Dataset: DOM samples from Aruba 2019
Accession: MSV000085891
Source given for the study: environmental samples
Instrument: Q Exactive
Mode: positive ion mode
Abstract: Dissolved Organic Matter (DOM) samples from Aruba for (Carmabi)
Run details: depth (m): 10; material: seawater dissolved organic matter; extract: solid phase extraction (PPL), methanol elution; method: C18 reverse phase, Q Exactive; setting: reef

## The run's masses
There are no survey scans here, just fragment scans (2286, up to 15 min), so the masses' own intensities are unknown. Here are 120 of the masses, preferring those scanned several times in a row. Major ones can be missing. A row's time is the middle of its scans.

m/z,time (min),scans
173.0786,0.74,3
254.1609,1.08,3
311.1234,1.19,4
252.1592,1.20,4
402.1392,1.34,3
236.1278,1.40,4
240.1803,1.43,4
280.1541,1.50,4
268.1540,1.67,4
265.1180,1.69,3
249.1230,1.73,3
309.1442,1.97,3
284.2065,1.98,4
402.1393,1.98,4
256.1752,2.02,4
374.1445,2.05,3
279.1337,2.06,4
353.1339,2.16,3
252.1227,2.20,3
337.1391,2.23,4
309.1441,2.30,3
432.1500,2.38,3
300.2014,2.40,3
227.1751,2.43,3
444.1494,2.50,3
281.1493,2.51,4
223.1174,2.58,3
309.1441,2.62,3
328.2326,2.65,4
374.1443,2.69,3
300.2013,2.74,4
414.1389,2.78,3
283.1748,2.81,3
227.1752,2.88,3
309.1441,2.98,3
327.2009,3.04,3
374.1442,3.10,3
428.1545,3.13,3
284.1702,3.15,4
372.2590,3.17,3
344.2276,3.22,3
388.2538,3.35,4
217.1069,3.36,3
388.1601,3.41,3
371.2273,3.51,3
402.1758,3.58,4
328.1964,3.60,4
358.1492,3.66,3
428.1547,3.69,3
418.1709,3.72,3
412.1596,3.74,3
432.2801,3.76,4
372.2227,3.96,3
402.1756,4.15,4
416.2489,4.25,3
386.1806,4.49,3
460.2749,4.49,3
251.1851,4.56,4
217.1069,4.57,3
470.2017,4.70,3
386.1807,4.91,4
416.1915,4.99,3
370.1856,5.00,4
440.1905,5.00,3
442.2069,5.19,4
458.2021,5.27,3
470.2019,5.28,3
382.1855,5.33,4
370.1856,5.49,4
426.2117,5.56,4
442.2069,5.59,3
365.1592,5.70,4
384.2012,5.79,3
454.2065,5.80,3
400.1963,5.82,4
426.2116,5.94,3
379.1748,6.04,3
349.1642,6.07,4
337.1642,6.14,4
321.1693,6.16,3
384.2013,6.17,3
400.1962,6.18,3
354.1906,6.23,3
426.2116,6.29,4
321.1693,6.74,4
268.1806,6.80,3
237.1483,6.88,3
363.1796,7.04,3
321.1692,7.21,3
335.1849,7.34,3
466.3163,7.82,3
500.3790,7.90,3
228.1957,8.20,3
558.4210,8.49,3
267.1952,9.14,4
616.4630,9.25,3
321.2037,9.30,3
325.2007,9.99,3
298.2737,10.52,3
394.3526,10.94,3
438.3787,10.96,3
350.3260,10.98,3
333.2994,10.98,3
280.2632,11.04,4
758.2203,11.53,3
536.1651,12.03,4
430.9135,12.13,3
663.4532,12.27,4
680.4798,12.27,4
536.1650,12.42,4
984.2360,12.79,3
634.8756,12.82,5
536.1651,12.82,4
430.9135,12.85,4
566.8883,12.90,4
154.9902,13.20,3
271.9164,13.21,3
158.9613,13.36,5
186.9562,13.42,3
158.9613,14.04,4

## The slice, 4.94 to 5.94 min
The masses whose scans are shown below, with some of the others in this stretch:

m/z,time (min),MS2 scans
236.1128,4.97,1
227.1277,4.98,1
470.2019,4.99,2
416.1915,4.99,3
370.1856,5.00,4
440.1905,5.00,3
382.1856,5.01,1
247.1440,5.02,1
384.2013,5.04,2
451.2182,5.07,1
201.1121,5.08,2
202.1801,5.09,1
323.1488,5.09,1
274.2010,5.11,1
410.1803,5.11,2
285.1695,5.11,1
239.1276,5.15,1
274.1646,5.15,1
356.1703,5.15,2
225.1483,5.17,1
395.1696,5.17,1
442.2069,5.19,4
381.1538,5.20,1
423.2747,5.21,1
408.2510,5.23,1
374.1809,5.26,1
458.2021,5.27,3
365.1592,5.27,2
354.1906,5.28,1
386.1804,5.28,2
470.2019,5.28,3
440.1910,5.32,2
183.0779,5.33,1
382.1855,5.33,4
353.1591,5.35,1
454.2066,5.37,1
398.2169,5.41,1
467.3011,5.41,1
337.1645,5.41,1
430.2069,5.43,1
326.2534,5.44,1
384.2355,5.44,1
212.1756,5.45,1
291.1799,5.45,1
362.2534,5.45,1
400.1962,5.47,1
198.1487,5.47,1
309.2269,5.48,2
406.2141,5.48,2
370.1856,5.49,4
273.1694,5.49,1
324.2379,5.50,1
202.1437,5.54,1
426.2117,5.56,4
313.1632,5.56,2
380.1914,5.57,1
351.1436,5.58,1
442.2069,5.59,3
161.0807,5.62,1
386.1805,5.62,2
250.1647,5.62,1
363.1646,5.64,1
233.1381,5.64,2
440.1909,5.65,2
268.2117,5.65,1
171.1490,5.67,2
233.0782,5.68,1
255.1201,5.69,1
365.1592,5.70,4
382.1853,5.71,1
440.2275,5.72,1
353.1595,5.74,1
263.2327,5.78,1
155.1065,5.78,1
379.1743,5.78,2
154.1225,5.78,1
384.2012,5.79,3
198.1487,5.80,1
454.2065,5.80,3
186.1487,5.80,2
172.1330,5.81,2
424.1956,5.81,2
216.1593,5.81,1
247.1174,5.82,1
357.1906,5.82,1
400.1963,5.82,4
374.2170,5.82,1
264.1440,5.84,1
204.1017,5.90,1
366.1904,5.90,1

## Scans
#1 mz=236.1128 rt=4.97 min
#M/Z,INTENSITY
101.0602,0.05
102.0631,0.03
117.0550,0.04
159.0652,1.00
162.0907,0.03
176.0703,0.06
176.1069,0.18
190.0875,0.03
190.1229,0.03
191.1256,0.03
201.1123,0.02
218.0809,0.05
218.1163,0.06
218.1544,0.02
[M+NH4]+ of C9H14O6, probably triacetin, CC(=O)OCC(COC(C)=O)OC(C)=O.
Peaks:
159.0652 = C7H11O4+
101.0602 = C5H9O2+
Structure candidates for C9H14O6 [M+NH4]+, most likely first:
78% triacetin, CC(=O)OCC(COC(C)=O)OC(C)=O
4% 1,1-diacetyloxypropan-2-yl acetate, CC(=O)OC(C)C(OC(C)=O)OC(C)=O
18% other

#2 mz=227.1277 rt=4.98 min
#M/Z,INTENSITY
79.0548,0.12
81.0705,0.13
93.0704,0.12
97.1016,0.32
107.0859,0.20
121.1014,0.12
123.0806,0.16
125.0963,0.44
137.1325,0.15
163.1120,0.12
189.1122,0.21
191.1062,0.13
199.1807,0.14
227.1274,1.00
The ion is C12H19O4+.
Peaks:
227.1274 = precursor
191.1062 = C12H15O2+
189.1122 = C9H17O4+
163.1120 = C11H15O+
137.1325 = C10H17+
125.0963 = C8H13O+
123.0806 = C8H11O+
121.1014 = C9H13+
107.0859 = C8H11+
97.1016 = C7H13+
93.0704 = C7H9+
81.0705 = C6H9+
79.0548 = C6H7+

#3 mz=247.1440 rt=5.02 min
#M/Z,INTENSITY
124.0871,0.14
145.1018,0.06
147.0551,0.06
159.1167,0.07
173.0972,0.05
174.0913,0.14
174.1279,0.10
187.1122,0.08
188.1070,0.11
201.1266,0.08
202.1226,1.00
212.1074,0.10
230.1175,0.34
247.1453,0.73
The ion is C14H19N2O2+.
Peaks:
247.1453 = precursor
230.1175 = C14H16NO2+
212.1074 = C14H14NO+
202.1226 = C13H16NO+
188.1070 = C12H14NO+
187.1122 = C13H15O+
174.1279 = C12H16N+
174.0913 = C11H12NO+
173.0972 = C12H13O+
159.1167 = C12H15+
147.0551 = C8H7N2O+
145.1018 = C11H13+

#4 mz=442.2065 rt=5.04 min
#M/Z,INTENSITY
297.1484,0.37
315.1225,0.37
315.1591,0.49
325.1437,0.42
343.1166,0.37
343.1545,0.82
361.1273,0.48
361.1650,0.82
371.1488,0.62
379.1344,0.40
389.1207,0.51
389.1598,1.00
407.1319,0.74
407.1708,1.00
C21H32NO9+; most likely C21H28O9 as [M+NH4]+. No structure assigned.
Peaks:
407.1708 = C21H27O8+
389.1598 = C21H25O7+
371.1488 = C21H23O6+
361.1650 = C20H25O6+
343.1545 = C20H23O5+
325.1437 = C20H21O4+
315.1591 = C19H23O4+
315.1225 = C18H19O5+
297.1484 = C19H21O3+

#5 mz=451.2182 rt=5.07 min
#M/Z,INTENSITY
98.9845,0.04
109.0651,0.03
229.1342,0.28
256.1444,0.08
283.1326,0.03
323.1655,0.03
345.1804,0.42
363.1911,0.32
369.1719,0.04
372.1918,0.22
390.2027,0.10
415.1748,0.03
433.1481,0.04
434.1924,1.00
Tentative composition C21H31N4O7+.
Peaks:
434.1924 = C21H28N3O7+
390.2027 = C20H28N3O5+
372.1918 = C20H26N3O4+
363.1911 = C19H27N2O5+
256.1444 = C15H18N3O+
229.1342 = C14H17N2O+

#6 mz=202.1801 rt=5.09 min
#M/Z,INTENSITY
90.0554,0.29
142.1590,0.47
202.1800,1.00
C11H24NO2+; most likely C11H23NO2 as [M+H]+. No structure assigned.
Peaks:
202.1800 = precursor
142.1590 = C9H20N+
90.0554 = C3H8NO2+
Structure candidates for C11H23NO2 [M+H]+, most likely first:
13% CCCCCC(CC)NC(C)C(=O)O
4% 3-(octylamino)propanoic acid, CCCCCCCCNCCC(=O)O
83% other

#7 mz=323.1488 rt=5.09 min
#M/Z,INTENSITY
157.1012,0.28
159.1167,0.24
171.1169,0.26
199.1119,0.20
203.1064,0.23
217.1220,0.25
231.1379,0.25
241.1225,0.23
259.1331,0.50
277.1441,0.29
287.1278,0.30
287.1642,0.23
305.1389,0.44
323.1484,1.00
The ion is C17H23O6+.
Peaks:
323.1484 = precursor
305.1389 = C17H21O5+
287.1278 = C17H19O4+
277.1441 = C16H21O4+
259.1331 = C16H19O3+
241.1225 = C16H17O2+
231.1379 = C15H19O2+
217.1220 = C14H17O2+
203.1064 = C13H15O2+
199.1119 = C14H15O+
171.1169 = C13H15+
159.1167 = C12H15+
157.1012 = C12H13+

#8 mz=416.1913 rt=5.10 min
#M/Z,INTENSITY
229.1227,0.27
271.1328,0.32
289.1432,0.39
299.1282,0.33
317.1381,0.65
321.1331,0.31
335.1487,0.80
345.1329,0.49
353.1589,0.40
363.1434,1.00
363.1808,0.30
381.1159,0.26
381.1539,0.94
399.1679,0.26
C19H30NO9+; most likely C19H26O9 as [M+NH4]+. No structure assigned.
Peaks:
363.1434 = C19H23O7+
345.1329 = C19H21O6+
335.1487 = C18H23O6+
321.1331 = C17H21O6+
317.1381 = C18H21O5+
299.1282 = C18H19O4+
289.1432 = C17H21O4+
271.1328 = C17H19O3+

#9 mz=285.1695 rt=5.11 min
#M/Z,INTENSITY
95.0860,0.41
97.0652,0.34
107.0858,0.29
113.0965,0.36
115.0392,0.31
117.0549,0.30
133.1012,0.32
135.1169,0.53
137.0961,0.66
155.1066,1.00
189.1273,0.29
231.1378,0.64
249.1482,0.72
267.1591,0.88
C15H25O5+; most likely C15H24O5 as [M+H]+. No structure assigned.
Peaks:
267.1591 = C15H23O4+
249.1482 = C15H21O3+
231.1378 = C15H19O2+
189.1273 = C13H17O+
155.1066 = C9H15O2+
137.0961 = C9H13O+
135.1169 = C10H15+
133.1012 = C10H13+
117.0549 = C5H9O3+
115.0392 = C5H7O3+
113.0965 = C7H13O+
107.0858 = C8H11+
97.0652 = C6H9O+
95.0860 = C7H11+

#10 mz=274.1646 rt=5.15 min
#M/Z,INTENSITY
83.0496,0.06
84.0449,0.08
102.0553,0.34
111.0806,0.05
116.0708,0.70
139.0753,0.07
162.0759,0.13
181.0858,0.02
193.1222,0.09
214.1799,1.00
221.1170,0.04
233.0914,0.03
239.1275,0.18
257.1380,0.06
The ion is C13H24NO5+.
Peaks:
257.1380 = C13H21O5+
239.1275 = C13H19O4+
193.1222 = C12H17O2+
162.0759 = C6H12NO4+
139.0753 = C8H11O2+
111.0806 = C7H11O+
83.0496 = C5H7O+

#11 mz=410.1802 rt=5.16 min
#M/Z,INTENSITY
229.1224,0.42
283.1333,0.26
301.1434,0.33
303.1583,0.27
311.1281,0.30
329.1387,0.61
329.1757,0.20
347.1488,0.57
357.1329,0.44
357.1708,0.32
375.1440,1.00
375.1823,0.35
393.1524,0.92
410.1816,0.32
C20H28NO8+; most likely C20H24O8 as [M+NH4]+. No structure assigned.
Peaks:
410.1816 = precursor
375.1440 = C20H23O7+
357.1329 = C20H21O6+
347.1488 = C19H23O6+
329.1387 = C19H21O5+
311.1281 = C19H19O4+
301.1434 = C18H21O4+
283.1333 = C18H19O3+
229.1224 = C15H17O2+

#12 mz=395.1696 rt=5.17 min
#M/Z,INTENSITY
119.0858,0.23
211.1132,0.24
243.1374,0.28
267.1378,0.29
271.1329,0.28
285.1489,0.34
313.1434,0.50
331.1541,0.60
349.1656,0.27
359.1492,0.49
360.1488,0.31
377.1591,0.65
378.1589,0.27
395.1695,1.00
The ion is C20H27O8+. Likely class: Prenol lipids.
Peaks:
395.1695 = precursor
377.1591 = C20H25O7+
359.1492 = C20H23O6+
349.1656 = C19H25O6+
331.1541 = C19H23O5+
313.1434 = C19H21O4+
285.1489 = C18H21O3+
271.1329 = C17H19O3+
267.1378 = C18H19O2+
119.0858 = C9H11+

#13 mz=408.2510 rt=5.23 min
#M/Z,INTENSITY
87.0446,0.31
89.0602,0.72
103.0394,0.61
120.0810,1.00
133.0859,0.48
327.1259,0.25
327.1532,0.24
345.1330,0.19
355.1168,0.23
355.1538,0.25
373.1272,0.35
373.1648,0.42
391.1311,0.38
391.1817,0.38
Low-mass fragments fit 133.0859 C6H13O3+, 120.0810 C8H10N+, 103.0394 C4H7O3+, 89.0602 C4H9O2+, 87.0446 C4H7O2+. Formula candidates: C19H39NO6P+ 0.09.

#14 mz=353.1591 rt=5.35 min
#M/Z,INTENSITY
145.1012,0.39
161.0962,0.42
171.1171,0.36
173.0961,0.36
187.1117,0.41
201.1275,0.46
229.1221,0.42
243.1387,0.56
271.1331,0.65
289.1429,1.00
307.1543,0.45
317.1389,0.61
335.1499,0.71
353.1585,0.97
C18H25O7+; most likely C18H24O7 as [M+H]+. No structure assigned.
Peaks:
353.1585 = precursor
335.1499 = C18H23O6+
317.1389 = C18H21O5+
307.1543 = C17H23O5+
271.1331 = C17H19O3+
243.1387 = C16H19O2+
229.1221 = C15H17O2+
201.1275 = C14H17O+
187.1117 = C13H15O+
173.0961 = C12H13O+
171.1171 = C13H15+
161.0962 = C11H13O+
145.1012 = C11H13+

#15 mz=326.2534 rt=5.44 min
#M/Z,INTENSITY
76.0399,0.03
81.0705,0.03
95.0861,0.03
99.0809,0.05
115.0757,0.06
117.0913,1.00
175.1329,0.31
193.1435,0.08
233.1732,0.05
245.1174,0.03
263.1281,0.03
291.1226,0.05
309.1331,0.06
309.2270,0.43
C15H36NO6+; most likely C15H32O6 as [M+NH4]+. No structure assigned.
Peaks:
309.2270 = C15H33O6+
193.1435 = C9H21O4+
175.1329 = C9H19O3+
117.0913 = C6H13O2+
115.0757 = C6H11O2+
99.0809 = C6H11O+

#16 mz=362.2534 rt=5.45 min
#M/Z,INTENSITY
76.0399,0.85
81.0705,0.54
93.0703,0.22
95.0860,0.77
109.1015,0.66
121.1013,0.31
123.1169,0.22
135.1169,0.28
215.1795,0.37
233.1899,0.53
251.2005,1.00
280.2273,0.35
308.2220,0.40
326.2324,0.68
C18H36NO6+; most likely C18H35NO6 as [M+H]+. No structure assigned.
Peaks:
326.2324 = C18H32NO4+
308.2220 = C18H30NO3+
280.2273 = C17H30NO2+
251.2005 = C16H27O2+
233.1899 = C16H25O+
215.1795 = C16H23+
135.1169 = C10H15+
123.1169 = C9H15+
121.1013 = C9H13+
109.1015 = C8H13+
95.0860 = C7H11+
93.0703 = C7H9+
81.0705 = C6H9+
76.0399 = C2H6NO2+
Structure candidates for C18H35NO6 [M+H]+, most likely first:
16% O=C(O)CNC(=O)CCCCCCCC(O)C(O)CCCCCCO (in silico)
84% other

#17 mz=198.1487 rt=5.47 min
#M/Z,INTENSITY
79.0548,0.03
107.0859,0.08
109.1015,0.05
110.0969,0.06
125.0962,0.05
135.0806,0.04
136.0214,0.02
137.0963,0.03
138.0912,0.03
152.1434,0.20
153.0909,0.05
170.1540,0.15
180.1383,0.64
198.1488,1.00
The ion is C11H20NO2+.
Peaks:
198.1488 = precursor
180.1383 = C11H18NO+
170.1540 = C10H20NO+
153.0909 = C9H13O2+
152.1434 = C10H18N+
138.0912 = C8H12NO+
135.0806 = C9H11O+
125.0962 = C8H13O+
110.0969 = C7H12N+
109.1015 = C8H13+
107.0859 = C8H11+
79.0548 = C6H7+

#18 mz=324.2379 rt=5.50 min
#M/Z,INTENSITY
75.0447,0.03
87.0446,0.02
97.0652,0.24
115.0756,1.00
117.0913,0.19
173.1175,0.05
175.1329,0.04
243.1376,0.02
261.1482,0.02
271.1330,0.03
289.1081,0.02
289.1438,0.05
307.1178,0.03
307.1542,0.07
C15H34NO6+; most likely C15H30O6 as [M+NH4]+. No structure assigned.
Peaks:
173.1175 = C9H17O3+
117.0913 = C6H13O2+
115.0756 = C6H11O2+
97.0652 = C6H9O+

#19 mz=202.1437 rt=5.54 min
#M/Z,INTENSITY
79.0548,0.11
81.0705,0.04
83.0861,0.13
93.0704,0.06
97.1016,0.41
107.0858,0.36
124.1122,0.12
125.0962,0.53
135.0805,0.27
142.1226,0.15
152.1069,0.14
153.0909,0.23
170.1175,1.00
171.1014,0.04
C10H20NO3+; most likely C10H19NO3 as [M+H]+. No structure assigned. Likely class: Fatty Acyls.
Peaks:
171.1014 = C9H15O3+
170.1175 = C9H16NO2+
153.0909 = C9H13O2+
152.1069 = C9H14NO+
142.1226 = C8H16NO+
135.0805 = C9H11O+
125.0962 = C8H13O+
124.1122 = C8H14N+
107.0858 = C8H11+
97.1016 = C7H13+
93.0704 = C7H9+
83.0861 = C6H11+
81.0705 = C6H9+
79.0548 = C6H7+
Structure candidates for C10H19NO3 [M+H]+, most likely first:
42% methyl 9-amino-9-oxononanoate, COC(=O)CCCCCCCC(N)=O
3% 10-amino-10-oxodecanoic acid, NC(=O)CCCCCCCCC(=O)O
3% 8-amino-3,6-dimethyl-8-oxooctanoic acid, CC(CCC(C)CC(=O)O)CC(N)=O
52% other

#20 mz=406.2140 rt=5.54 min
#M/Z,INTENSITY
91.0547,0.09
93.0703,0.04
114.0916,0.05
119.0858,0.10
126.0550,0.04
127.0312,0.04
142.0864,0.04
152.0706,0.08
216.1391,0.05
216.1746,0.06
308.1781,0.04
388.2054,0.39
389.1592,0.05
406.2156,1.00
C23H33ClNO3+; most likely C23H32ClNO3 as [M+H]+. No structure assigned.
Peaks:
406.2156 = precursor
388.2054 = C23H31ClNO2+
308.1781 = C18H27ClNO+
216.1746 = C15H22N+
216.1391 = C14H18NO+
152.0706 = C8H10NO2+
142.0864 = C7H12NO2+
127.0312 = C7H8Cl+
126.0550 = C6H8NO2+
119.0858 = C9H11+
114.0916 = C6H12NO+
93.0703 = C7H9+
91.0547 = C7H7+
Structure candidates for C23H32ClNO3 [M+H]+, most likely first:
18% halichlorine, CC1C=CC(O)C=C(Cl)CCOC(=O)C2=CCC3CCCC4(CCCC14)N3C2
82% other

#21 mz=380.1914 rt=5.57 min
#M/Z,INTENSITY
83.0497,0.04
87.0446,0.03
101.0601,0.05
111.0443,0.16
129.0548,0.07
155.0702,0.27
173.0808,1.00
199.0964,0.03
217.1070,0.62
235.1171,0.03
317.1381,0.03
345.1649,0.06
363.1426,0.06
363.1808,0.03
[M+NH4]+ of C16H26O9, probably O=C(O)CCCCC(=O)OCCOCCOC(=O)CCCCC(=O)O. Likely class: Carboxylic acids and derivatives.
Peaks:
217.1070 = C10H17O5+ (*CCOCCOC(=O)CCCCC(=O)O)
173.0808 = C8H13O4+ (*CCOC(=O)CCCCC(=O)O)
155.0702 = C8H11O3+
129.0548 = C6H9O3+ (*C(=O)CCCCC(=O)O)
111.0443 = C6H7O2+
101.0601 = C5H9O2+ (*CCCCC(=O)O)
Structure candidates for C16H26O9 [M+NH4]+, most likely first:
77% O=C(O)CCCCC(=O)OCCOCCOC(=O)CCCCC(=O)O
23% other

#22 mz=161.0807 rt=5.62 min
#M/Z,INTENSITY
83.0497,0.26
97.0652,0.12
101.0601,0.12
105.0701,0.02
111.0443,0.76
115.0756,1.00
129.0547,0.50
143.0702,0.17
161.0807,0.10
The ion is C7H13O4+.
Peaks:
161.0807 = precursor
143.0702 = C7H11O3+
129.0547 = C6H9O3+
115.0756 = C6H11O2+
111.0443 = C6H7O2+
101.0601 = C5H9O2+
97.0652 = C6H9O+
83.0497 = C5H7O+

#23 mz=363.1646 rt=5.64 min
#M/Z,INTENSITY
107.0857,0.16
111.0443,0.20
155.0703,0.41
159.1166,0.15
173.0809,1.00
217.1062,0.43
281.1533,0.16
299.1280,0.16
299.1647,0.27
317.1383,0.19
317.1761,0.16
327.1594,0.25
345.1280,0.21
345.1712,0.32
Elutes with scan 21, and together they fit one molecule, C16H26O9, as [M+NH4]+ there and [M+H]+ here. The ion is then C16H27O9+.
Peaks:
173.0809 = C8H13O4+
159.1166 = C12H15+
155.0703 = C8H11O3+
111.0443 = C6H7O2+
107.0857 = C8H11+

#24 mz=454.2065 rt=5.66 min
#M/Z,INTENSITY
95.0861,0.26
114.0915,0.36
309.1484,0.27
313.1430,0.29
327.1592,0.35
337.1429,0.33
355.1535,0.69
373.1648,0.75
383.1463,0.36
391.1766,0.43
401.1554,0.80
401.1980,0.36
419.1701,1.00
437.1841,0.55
The ion is C22H32NO9+.
Peaks:
419.1701 = C22H27O8+
391.1766 = C21H27O7+
373.1648 = C21H25O6+
327.1592 = C20H23O4+
313.1430 = C19H21O4+
309.1484 = C20H21O3+
95.0861 = C7H11+

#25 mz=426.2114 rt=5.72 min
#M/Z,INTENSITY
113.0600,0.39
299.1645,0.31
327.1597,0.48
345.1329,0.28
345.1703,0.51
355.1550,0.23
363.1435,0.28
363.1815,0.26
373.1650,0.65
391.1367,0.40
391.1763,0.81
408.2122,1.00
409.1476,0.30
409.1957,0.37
C21H32NO8+; most likely C21H28O8 as [M+NH4]+. No structure assigned.
Peaks:
391.1763 = C21H27O7+
373.1650 = C21H25O6+
363.1815 = C20H27O6+
363.1435 = C19H23O7+
355.1550 = C21H23O5+
345.1703 = C20H25O5+
345.1329 = C19H21O6+
327.1597 = C20H23O4+
299.1645 = C19H23O3+
113.0600 = C6H9O2+

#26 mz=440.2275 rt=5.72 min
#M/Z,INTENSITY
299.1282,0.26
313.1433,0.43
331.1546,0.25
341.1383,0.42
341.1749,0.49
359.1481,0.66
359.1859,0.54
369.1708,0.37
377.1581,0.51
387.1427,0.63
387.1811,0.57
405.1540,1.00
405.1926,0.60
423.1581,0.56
C22H34NO8+; most likely C22H30O8 as [M+NH4]+. No structure assigned.
Peaks:
405.1926 = C22H29O7+
387.1811 = C22H27O6+
369.1708 = C22H25O5+
359.1859 = C21H27O5+
341.1749 = C21H25O4+
341.1383 = C20H21O5+
331.1546 = C19H23O5+
313.1433 = C19H21O4+

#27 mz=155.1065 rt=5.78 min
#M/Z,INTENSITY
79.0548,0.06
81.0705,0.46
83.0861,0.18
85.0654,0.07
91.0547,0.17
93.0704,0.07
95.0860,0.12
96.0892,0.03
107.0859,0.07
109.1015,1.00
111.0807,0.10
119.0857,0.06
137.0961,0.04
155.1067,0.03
The ion is C9H15O2+.
Peaks:
155.1067 = precursor
137.0961 = C9H13O+
119.0857 = C9H11+
111.0807 = C7H11O+
109.1015 = C8H13+
107.0859 = C8H11+
95.0860 = C7H11+
93.0704 = C7H9+
91.0547 = C7H7+
85.0654 = C5H9O+
83.0861 = C6H11+
81.0705 = C6H9+
79.0548 = C6H7+

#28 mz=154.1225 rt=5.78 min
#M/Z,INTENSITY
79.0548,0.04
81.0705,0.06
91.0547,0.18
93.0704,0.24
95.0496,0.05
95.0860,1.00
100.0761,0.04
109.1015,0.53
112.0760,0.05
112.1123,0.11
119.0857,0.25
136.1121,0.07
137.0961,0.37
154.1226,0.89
The ion is C9H16NO+.
Peaks:
154.1226 = precursor
137.0961 = C9H13O+
136.1121 = C9H14N+
119.0857 = C9H11+
112.1123 = C7H14N+
112.0760 = C6H10NO+
109.1015 = C8H13+
100.0761 = C5H10NO+
95.0860 = C7H11+
95.0496 = C6H7O+
93.0704 = C7H9+
91.0547 = C7H7+
81.0705 = C6H9+

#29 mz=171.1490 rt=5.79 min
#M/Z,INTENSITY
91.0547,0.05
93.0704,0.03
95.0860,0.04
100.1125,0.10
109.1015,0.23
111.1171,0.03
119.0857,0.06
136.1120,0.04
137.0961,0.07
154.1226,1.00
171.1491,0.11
C9H19N2O+; most likely C9H18N2O as [M+H]+. No structure assigned.
Peaks:
171.1491 = precursor
154.1226 = C9H16NO+
136.1120 = C9H14N+
109.1015 = C8H13+
100.1125 = C6H14N+
95.0860 = C7H11+
91.0547 = C7H7+
Structure candidates for C9H18N2O [M+H]+, most likely first:
18% 2-[1-(aminomethyl)cyclohexyl]acetamide, NCC1(CC(N)=O)CCCCC1
3% 7-(3-aminopropyl)azepan-2-one, NCCCC1CCCCC(=O)N1
79% other

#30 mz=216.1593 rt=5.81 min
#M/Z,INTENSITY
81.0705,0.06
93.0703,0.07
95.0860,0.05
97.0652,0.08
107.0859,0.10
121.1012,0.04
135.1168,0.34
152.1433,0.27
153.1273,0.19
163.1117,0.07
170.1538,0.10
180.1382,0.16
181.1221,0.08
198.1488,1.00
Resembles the [M+H]+ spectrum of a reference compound (CCCC(C)CC(CN)CC(=O)O, m/z 188.1645); the precursor differs by +CO. (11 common, 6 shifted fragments) Formula C11H21NO3, [M+H]+. The formula is firmer than the structure.
Peaks:
198.1488 = C11H20NO2+
181.1221 = C11H17O2+
180.1382 = C11H18NO+
170.1538 = C10H20NO+
163.1117 = C11H15O+
153.1273 = C10H17O+
152.1433 = C10H18N+
135.1168 = C10H15+
107.0859 = C8H11+
97.0652 = C6H9O+
95.0860 = C7H11+
93.0703 = C7H9+
81.0705 = C6H9+

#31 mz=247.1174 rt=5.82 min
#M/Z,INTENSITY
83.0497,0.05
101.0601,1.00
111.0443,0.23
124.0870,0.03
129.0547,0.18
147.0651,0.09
Tentative composition C11H19O6+.
Peaks:
147.0651 = C6H11O4+
129.0547 = C6H9O3+
111.0443 = C6H7O2+
101.0601 = C5H9O2+
83.0497 = C5H7O+

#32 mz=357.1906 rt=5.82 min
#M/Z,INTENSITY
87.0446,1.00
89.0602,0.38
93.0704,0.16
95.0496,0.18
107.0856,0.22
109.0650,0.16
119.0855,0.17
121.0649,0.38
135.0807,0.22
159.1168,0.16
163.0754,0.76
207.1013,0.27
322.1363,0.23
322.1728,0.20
The ion is C18H29O7+. Another ion of the same compound would help confirm this.
Peaks:
207.1013 = C12H15O3+
163.0754 = C10H11O2+
159.1168 = C12H15+
135.0807 = C9H11O+
121.0649 = C8H9O+
119.0855 = C9H11+
109.0650 = C7H9O+
107.0856 = C8H11+
95.0496 = C6H7O+
93.0704 = C7H9+
89.0602 = C4H9O2+
87.0446 = C4H7O2+

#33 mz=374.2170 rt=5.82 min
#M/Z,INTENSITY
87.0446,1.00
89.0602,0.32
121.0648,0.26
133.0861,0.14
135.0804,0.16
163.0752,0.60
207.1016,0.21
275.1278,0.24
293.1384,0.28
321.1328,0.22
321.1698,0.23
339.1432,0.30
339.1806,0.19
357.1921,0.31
C18H32NO7+; most likely C18H28O7 as [M+NH4]+. No structure assigned.
Peaks:
357.1921 = C18H29O7+
339.1806 = C18H27O6+
321.1698 = C18H25O5+
293.1384 = C16H21O5+
275.1278 = C16H19O4+
163.0752 = C10H11O2+
135.0804 = C9H11O+
133.0861 = C6H13O3+
121.0648 = C8H9O+
89.0602 = C4H9O2+
87.0446 = C4H7O2+

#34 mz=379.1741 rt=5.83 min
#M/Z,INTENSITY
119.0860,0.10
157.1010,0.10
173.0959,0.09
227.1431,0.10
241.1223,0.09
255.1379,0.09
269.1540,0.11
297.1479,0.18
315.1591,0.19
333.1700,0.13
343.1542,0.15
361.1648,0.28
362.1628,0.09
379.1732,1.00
Neutral losses: H2O to 361.1648, 2 H2O to 343.1542, CH2O2 to 333.1700, CH2O2 + H2O to 315.1591. Low-mass fragments fit 173.0959 C12H13O+, 157.1010 C12H13+, 119.0860 C9H11+.

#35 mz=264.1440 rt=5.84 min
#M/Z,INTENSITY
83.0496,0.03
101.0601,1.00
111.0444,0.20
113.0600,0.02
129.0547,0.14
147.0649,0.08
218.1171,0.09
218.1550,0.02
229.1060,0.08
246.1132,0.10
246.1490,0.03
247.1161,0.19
C11H22NO6+; most likely C11H18O6 as [M+NH4]+. No structure assigned.
Peaks:
147.0649 = C6H11O4+
129.0547 = C6H9O3+
111.0444 = C6H7O2+
101.0601 = C5H9O2+

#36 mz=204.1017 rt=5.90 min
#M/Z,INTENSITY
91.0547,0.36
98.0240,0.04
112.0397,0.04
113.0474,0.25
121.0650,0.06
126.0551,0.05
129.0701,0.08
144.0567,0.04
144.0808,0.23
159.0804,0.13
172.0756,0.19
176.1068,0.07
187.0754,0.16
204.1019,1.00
The ion is C12H14NO2+.
Peaks:
204.1019 = precursor
187.0754 = C12H11O2+
176.1068 = C11H14NO+
172.0756 = C11H10NO+
159.0804 = C11H11O+
144.0808 = C10H10N+
144.0567 = C10H8O+•
129.0701 = C10H9+
126.0551 = C6H8NO2+
121.0650 = C8H9O+
112.0397 = C5H6NO2+
98.0240 = C4H4NO2+
91.0547 = C7H7+

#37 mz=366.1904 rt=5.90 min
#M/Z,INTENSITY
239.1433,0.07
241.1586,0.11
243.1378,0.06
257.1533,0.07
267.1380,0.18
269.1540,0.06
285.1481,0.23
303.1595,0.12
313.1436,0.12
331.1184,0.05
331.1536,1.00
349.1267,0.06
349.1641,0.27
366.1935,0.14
The ion is C19H28NO6+.
Peaks:
366.1935 = precursor
331.1536 = C19H23O5+
313.1436 = C19H21O4+
303.1595 = C18H23O4+
285.1481 = C18H21O3+
269.1540 = C18H21O2+
267.1380 = C18H19O2+
257.1533 = C17H21O2+
243.1378 = C16H19O2+
241.1586 = C17H21O+
239.1433 = C17H19O+

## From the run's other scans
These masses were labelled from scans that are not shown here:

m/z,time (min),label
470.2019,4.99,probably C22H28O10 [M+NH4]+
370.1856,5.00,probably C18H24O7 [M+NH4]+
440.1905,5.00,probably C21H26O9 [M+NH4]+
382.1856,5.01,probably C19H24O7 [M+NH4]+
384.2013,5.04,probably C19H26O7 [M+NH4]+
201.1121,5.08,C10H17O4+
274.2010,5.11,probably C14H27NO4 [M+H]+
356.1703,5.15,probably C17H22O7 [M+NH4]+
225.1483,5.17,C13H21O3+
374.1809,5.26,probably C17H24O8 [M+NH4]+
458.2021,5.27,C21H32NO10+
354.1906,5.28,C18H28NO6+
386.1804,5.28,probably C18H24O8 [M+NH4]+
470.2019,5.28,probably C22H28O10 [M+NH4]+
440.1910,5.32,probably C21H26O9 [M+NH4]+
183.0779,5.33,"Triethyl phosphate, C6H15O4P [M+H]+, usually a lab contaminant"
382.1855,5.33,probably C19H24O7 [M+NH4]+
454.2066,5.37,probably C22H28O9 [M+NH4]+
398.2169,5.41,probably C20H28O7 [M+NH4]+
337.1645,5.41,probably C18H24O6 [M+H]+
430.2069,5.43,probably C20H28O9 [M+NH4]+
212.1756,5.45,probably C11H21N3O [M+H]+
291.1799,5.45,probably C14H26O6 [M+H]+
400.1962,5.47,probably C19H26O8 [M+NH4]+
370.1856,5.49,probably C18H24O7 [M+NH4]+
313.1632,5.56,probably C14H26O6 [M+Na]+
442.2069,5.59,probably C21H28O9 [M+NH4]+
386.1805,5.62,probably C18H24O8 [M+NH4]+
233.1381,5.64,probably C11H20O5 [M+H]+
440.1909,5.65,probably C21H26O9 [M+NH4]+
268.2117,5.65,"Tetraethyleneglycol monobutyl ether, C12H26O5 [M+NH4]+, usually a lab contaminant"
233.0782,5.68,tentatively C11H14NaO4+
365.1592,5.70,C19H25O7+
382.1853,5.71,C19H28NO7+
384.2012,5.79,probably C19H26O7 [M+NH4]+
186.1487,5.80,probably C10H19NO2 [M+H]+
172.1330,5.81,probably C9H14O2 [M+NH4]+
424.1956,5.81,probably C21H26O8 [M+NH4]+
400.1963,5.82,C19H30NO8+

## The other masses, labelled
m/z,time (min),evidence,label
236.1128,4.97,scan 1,"likely triacetin, C9H14O6 [M+NH4]+"
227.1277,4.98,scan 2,C12H19O4+
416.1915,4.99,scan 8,probably C19H26O9 [M+NH4]+
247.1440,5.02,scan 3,C14H19N2O2+
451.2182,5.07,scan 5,tentatively C21H31N4O7+
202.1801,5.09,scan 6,probably C11H23NO2 [M+H]+
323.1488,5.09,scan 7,C17H23O6+
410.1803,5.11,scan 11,probably C20H24O8 [M+NH4]+
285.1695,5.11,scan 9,probably C15H24O5 [M+H]+
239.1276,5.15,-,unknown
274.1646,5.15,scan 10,C13H24NO5+
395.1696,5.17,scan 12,C20H27O8+
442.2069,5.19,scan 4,probably C21H28O9 [M+NH4]+
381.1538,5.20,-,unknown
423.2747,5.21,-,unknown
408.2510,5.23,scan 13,unknown
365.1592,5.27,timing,probably [M+H]+ of the molecule that gives 382.1855 (C19H24O7)
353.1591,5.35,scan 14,probably C18H24O7 [M+H]+
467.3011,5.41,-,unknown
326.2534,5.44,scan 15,probably C15H32O6 [M+NH4]+
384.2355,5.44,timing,probably [M+Na]+ of the molecule that gives 362.2534 (C18H35NO6)
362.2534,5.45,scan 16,probably C18H35NO6 [M+H]+
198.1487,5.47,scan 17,C11H20NO2+
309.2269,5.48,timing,probably [M+H]+ of the molecule that gives 326.2534 (C15H32O6)
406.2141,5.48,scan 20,probably C23H32ClNO3 [M+H]+
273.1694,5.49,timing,probably [M+H-H2O]+ of the molecule that gives 291.1799 (C14H26O6)
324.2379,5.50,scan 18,probably C15H30O6 [M+NH4]+
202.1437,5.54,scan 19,probably C10H19NO3 [M+H]+
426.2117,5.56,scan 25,probably C21H28O8 [M+NH4]+
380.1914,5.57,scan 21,"likely O=C(O)CCCCC(=O)OCCOCCOC(=O)CCCCC(=O)O, C16H26O9 [M+NH4]+, usually a lab contaminant"
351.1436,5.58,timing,probably [M+H-H2O]+ of the molecule that gives 386.1805 (C18H24O8)
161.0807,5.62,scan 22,C7H13O4+
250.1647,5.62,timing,probably [M+NH4]+ of the molecule that gives 233.1381 (C11H20O5)
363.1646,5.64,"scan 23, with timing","probably [M+H]+ of the molecule that gives 380.1914 (likely O=C(O)CCCCC(=O)OCCOCCOC(=O)CCCCC(=O)O), usually a lab contaminant"
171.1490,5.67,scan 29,probably C9H18N2O [M+H]+
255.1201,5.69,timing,probably [M+Na]+ of the molecule that gives 233.1381 (C11H20O5)
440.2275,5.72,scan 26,probably C22H30O8 [M+NH4]+
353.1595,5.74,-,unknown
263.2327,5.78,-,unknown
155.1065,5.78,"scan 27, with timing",probably [M+H]+ of the molecule that gives 172.1330 (C9H14O2)
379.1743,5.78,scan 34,unknown
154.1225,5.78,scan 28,C9H16NO+
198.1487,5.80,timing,probably [M+H-H2O]+ of the molecule that gives 216.1593 (C11H21NO3)
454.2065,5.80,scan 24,C22H32NO9+
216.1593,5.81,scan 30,probably C11H21NO3 [M+H]+
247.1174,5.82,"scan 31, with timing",probably [M+H]+ of the molecule that gives 264.1440 (C11H18O6)
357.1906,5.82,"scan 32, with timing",probably [M+H]+ of the molecule that gives 374.2170 (C18H28O7)
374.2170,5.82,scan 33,probably C18H28O7 [M+NH4]+
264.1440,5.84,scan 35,probably C11H18O6 [M+NH4]+
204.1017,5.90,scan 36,C12H14NO2+
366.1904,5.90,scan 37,C19H28NO6+

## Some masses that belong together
- At 5.33 min, 2 masses probably come from one molecule, C19H24O7: 382.1855 [M+NH4]+ and 365.1592 [M+H]+.
- At 5.44 min, 2 masses probably come from one molecule, C15H32O6: 326.2534 [M+NH4]+ and 309.2269 [M+H]+.
- At 5.45 min, 2 masses probably come from one molecule, C14H26O6: 291.1799 [M+H]+ and 273.1694 [M+H-H2O]+.
- At 5.45 min, 2 masses probably come from one molecule, C18H35NO6: 362.2534 [M+H]+ and 384.2355 [M+Na]+.
- At 5.57 min, 2 masses probably come from one molecule, likely O=C(O)CCCCC(=O)OCCOCCOC(=O)CCCCC(=O)O (C16H26O9), usually a lab contaminant: 380.1914 [M+NH4]+ and 363.1646 [M+H]+.
- At 5.62 min, 2 masses probably come from one molecule, C18H24O8: 386.1805 [M+NH4]+ and 351.1436 [M+H-H2O]+.
- At 5.64 min, 3 masses probably come from one molecule, C11H20O5: 233.1381 [M+H]+, 255.1201 [M+Na]+ and 250.1647 [M+NH4]+.
- At 5.81 min, 2 masses probably come from one molecule, C9H14O2: 172.1330 [M+NH4]+ and 155.1065 [M+H]+.
- At 5.81 min, 2 masses probably come from one molecule, C11H21NO3: 216.1593 [M+H]+ and 198.1487 [M+H-H2O]+.
- At 5.82 min, 2 masses probably come from one molecule, C18H28O7: 374.2170 [M+NH4]+ and 357.1906 [M+H]+.
- At 5.84 min, 2 masses probably come from one molecule, C11H18O6: 264.1440 [M+NH4]+ and 247.1174 [M+H]+.